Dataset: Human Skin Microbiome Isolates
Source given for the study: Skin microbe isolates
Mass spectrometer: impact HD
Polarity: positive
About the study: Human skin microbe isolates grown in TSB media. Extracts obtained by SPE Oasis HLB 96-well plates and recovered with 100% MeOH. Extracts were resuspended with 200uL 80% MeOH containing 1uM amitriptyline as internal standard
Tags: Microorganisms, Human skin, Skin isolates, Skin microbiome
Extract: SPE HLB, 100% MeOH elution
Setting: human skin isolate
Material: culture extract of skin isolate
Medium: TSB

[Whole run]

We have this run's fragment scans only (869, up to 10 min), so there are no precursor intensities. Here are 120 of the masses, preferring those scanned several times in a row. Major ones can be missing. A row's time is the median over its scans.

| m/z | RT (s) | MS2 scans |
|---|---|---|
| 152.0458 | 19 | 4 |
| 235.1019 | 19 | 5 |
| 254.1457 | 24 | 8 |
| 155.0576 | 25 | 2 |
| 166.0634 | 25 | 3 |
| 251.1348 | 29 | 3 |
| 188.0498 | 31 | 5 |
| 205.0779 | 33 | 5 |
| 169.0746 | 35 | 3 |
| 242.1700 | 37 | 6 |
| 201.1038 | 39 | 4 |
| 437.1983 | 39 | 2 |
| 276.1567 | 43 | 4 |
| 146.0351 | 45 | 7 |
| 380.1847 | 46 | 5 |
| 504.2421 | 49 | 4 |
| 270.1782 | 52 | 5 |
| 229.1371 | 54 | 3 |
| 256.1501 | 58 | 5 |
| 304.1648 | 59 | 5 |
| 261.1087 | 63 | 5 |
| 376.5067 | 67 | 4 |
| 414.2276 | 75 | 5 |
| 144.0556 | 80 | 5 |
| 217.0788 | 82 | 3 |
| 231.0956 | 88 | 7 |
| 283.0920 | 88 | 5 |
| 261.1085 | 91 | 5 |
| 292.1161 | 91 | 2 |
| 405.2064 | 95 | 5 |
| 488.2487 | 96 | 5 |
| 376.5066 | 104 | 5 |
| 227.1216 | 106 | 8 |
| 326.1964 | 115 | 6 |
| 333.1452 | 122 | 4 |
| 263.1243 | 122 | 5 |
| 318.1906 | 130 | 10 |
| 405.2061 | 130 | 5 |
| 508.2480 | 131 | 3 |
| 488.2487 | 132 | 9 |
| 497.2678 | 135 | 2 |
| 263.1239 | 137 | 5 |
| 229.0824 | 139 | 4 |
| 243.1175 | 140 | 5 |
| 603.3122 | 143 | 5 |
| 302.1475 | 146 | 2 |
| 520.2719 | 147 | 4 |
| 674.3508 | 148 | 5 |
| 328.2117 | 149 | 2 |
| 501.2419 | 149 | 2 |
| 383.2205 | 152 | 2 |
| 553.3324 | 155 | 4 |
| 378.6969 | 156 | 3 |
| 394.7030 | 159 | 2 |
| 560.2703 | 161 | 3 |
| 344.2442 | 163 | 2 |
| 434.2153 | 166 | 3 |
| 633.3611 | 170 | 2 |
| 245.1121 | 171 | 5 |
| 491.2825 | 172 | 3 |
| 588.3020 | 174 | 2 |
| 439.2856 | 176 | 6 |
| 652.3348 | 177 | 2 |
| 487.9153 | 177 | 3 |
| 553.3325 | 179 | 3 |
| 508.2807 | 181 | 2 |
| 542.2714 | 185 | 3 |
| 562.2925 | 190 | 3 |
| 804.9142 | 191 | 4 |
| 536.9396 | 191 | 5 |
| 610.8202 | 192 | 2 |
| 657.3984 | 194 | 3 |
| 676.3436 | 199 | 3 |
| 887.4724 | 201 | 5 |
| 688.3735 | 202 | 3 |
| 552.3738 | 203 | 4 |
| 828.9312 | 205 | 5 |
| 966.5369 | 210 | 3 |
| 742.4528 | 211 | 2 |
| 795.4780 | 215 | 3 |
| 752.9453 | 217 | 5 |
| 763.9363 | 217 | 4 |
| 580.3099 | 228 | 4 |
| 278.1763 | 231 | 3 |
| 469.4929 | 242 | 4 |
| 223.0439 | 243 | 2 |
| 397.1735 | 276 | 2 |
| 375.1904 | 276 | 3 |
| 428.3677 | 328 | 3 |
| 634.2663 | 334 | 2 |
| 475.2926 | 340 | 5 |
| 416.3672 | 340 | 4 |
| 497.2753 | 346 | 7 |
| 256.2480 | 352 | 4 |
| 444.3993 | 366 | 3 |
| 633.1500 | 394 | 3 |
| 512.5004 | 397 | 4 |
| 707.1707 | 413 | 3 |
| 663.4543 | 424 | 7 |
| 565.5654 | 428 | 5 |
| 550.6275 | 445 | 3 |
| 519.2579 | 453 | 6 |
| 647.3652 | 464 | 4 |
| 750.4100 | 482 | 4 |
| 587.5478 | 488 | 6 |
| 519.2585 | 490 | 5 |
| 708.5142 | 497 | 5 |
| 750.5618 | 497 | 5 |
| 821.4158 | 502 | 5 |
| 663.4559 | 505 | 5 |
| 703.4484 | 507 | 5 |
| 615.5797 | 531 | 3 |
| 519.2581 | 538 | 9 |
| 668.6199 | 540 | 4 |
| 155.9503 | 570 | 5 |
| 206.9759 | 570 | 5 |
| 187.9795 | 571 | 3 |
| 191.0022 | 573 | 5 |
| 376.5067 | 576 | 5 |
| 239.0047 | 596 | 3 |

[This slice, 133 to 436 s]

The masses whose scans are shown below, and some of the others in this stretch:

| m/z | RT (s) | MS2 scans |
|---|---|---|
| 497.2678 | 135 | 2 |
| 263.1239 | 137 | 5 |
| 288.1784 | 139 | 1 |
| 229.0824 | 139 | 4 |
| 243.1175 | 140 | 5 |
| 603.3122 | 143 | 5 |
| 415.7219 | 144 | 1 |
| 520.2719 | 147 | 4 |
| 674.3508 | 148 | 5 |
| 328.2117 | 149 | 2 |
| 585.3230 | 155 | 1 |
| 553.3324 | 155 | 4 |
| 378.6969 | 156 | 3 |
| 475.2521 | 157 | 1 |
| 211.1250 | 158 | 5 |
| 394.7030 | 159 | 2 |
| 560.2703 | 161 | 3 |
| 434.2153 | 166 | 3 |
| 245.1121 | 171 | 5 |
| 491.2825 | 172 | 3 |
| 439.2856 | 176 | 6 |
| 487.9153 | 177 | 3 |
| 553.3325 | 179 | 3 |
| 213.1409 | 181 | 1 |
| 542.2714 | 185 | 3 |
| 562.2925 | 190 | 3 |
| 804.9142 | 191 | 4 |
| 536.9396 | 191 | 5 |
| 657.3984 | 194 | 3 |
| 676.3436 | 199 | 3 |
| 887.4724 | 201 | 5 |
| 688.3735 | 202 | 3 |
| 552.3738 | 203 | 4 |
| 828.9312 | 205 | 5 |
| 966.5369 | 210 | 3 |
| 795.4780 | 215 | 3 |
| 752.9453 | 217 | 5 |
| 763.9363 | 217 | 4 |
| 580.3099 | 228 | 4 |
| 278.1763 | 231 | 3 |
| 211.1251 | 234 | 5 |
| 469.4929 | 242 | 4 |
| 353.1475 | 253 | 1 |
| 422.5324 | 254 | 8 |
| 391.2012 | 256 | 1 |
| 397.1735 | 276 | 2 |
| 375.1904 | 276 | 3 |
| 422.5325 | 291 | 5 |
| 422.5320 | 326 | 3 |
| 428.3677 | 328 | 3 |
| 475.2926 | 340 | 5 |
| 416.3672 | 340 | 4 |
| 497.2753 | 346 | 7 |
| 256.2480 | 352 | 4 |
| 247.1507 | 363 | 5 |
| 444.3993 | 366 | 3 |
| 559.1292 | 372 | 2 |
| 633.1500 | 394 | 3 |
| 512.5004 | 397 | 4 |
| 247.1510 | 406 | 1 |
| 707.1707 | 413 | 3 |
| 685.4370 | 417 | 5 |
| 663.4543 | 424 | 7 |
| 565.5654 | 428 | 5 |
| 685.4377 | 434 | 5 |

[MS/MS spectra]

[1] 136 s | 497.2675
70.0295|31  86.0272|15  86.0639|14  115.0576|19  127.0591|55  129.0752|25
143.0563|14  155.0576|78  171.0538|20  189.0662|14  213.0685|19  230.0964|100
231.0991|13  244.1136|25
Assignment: Not annotated.

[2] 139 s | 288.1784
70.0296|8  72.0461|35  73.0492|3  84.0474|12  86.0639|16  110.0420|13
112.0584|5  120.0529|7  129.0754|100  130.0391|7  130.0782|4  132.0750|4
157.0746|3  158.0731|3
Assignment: Reads as magnesium adduct ion (MgC13H28O5+). Estimated probability 0.64.

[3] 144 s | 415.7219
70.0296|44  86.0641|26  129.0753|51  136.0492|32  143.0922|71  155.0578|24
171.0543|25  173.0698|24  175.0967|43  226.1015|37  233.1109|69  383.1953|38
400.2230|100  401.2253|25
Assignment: Low-mass fragments fit 143.0922 C5H11N4O+.

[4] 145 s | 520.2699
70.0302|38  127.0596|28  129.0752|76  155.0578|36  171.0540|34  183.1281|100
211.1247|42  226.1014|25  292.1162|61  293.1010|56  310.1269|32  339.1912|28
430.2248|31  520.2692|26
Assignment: No annotation.

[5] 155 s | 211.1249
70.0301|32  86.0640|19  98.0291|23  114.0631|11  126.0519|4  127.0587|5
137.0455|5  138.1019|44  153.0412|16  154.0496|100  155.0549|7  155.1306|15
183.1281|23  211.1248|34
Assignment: Unassigned.

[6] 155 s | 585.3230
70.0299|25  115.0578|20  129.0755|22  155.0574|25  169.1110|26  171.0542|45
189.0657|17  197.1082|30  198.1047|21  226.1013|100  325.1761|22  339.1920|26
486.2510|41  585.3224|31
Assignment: Not annotated.

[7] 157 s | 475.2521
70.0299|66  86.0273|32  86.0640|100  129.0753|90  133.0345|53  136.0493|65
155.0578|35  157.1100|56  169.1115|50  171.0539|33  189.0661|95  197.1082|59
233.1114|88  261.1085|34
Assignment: Unknown.

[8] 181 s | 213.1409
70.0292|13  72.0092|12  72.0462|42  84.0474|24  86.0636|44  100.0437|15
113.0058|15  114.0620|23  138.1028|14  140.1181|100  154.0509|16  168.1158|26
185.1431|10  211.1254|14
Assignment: Not annotated.

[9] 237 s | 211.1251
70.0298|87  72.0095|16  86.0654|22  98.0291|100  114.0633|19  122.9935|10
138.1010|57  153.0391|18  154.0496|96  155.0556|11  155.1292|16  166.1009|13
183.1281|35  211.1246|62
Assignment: Not annotated.

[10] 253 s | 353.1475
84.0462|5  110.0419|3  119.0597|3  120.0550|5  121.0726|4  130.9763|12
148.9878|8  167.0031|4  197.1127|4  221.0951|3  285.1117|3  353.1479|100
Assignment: Best ion formula, uncertain: C18H22N2NaO4+. This scan alone may not settle the call.

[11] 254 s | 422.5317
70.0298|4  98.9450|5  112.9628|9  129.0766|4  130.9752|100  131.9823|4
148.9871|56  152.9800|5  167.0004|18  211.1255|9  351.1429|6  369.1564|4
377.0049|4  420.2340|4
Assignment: Reads as inorganic or metal-containing ion. Estimated probability 0.80.

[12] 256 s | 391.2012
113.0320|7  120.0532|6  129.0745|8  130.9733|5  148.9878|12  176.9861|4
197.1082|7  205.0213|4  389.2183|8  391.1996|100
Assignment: Reads as metal adduct ion. Estimated probability 0.53.

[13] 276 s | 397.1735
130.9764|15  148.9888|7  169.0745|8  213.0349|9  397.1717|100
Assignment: Best ion formula, uncertain: C20H26N2NaO5+. This scan alone may not settle the call.

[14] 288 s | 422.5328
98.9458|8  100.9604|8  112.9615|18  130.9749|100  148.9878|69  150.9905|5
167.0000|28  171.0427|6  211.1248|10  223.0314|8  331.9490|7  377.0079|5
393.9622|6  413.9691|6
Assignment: Reads as inorganic or metal-containing ion. Estimated probability 0.80.

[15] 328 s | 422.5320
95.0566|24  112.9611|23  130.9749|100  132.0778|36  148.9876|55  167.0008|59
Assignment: Reads as inorganic or metal-containing ion. Estimated probability 0.80.

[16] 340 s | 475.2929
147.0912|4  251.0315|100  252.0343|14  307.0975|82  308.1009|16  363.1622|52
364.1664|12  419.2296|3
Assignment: Best ion formula, uncertain: C26H35N8O+. Another ion of the same compound would help confirm this. Some main peaks are unassigned, so the spectrum may be mixed.

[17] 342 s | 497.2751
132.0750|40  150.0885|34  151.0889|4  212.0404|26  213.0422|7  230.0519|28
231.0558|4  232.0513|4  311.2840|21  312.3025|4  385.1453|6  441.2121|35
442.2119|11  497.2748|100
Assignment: Best ion formula, uncertain: C26H34N8NaO+. This scan alone may not settle the call. Estimated probability 0.78.
Fragment ions:
  150.0885: C7H13NNaO+
  441.2121: C22H26N8NaO+ loss of C4H8
  497.2748: C26H34N8NaO+ (precursor)

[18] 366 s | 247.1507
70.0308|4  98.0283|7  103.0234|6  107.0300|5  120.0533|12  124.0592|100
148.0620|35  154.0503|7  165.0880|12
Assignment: No confident match or formula.

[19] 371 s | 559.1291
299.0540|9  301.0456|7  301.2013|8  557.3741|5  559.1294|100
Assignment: Best ion formula, uncertain: C26H25ClN6NaO3S+. This scan alone may not settle the call. Estimated probability 0.69.
Structure candidates for C26H25ClN6O3S [M+Na]+, most likely first:
  8% N#CCCN(C1CCCC1)S(=O)(=O)c1ccc(Nc2ncc3c(n2)-c2ccc(Cl)cc2NC(=O)C3)cc1
  3% [C-]#[N+]CCN(C1CCCC1)S(=O)(=O)c1ccc(Nc2ncc3c(n2)-c2ccc(Cl)cc2NC(=O)C3)cc1
  89% not listed
Fragment ions:
  299.0540: C15H8N4NaO2+
  559.1294: C26H25ClN6NaO3S+ (precursor)

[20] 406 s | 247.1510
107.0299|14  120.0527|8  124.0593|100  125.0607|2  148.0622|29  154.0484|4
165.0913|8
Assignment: No annotation.

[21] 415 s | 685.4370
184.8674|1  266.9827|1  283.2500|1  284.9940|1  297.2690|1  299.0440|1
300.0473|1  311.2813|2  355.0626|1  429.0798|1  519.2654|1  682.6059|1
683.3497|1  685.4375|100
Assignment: Ion formula C42H63NaO4P+; adduct and structure open. Another ion of the same compound would help confirm this.

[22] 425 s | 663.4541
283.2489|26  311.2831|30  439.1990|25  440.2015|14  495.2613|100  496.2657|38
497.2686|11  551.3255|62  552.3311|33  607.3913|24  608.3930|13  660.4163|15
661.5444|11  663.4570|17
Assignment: Ion formula C42H64O4P+; adduct and structure open. This scan alone may not settle the call.

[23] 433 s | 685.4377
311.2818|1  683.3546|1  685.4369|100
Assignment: Best ion formula, uncertain: C37H67O7P2+. This scan alone may not settle the call.

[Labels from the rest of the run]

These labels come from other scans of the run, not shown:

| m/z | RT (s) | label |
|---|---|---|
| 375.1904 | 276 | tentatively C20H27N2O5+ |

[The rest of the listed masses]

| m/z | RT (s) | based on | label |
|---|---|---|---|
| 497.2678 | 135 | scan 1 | no label |
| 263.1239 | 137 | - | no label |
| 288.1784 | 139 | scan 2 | probably a magnesium adduct ion |
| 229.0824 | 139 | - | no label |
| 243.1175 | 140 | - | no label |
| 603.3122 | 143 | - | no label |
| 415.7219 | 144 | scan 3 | no label |
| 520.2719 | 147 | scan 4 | no label |
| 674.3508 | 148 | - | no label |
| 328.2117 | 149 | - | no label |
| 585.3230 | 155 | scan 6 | no label |
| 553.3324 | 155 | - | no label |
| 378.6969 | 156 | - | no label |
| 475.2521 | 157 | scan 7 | no label |
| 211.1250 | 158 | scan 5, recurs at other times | no label (perhaps background, or a peak's tail) |
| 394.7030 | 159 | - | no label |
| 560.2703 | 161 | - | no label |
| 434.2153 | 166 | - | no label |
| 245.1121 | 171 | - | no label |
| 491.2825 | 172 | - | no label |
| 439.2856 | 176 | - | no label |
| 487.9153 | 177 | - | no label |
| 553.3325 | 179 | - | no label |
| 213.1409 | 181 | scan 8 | no label |
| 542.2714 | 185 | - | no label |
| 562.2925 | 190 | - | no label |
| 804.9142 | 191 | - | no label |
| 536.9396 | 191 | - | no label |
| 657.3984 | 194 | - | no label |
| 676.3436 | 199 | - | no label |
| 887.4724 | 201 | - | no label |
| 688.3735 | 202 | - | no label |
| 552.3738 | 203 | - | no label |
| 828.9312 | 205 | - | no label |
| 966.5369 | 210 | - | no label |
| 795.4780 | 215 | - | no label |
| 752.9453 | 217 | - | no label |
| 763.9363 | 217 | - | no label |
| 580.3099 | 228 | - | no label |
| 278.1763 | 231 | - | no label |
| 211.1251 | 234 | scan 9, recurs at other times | no label (perhaps background, or a peak's tail) |
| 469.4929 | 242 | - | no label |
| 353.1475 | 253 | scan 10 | tentatively C18H22N2NaO4+ |
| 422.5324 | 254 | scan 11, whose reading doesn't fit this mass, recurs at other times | no label (perhaps background, or a peak's tail) |
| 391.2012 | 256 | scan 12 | probably a metal adduct ion |
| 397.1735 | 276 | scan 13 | tentatively C20H26N2NaO5+ |
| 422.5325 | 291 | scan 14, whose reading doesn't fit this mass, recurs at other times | no label (perhaps background, or a peak's tail) |
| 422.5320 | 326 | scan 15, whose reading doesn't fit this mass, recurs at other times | no label (perhaps background, or a peak's tail) |
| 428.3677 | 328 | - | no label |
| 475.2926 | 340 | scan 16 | tentatively C26H35N8O+ (the spectrum may be mixed) |
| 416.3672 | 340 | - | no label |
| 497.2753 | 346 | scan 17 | tentatively C26H34N8NaO+ |
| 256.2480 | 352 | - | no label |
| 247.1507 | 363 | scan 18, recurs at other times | no label (perhaps background, or a peak's tail) |
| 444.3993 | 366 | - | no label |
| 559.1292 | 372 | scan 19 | tentatively C26H25ClN6NaO3S+ |
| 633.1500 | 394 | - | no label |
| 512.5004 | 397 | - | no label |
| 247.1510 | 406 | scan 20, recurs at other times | no label (perhaps background, or a peak's tail) |
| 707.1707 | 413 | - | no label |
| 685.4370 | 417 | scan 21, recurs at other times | probably C42H63NaO4P+ (perhaps background, or a peak's tail) |
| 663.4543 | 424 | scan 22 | probably C42H64O4P+ |
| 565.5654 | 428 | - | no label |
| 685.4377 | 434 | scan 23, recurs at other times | tentatively C37H67O7P2+ (perhaps background, or a peak's tail) |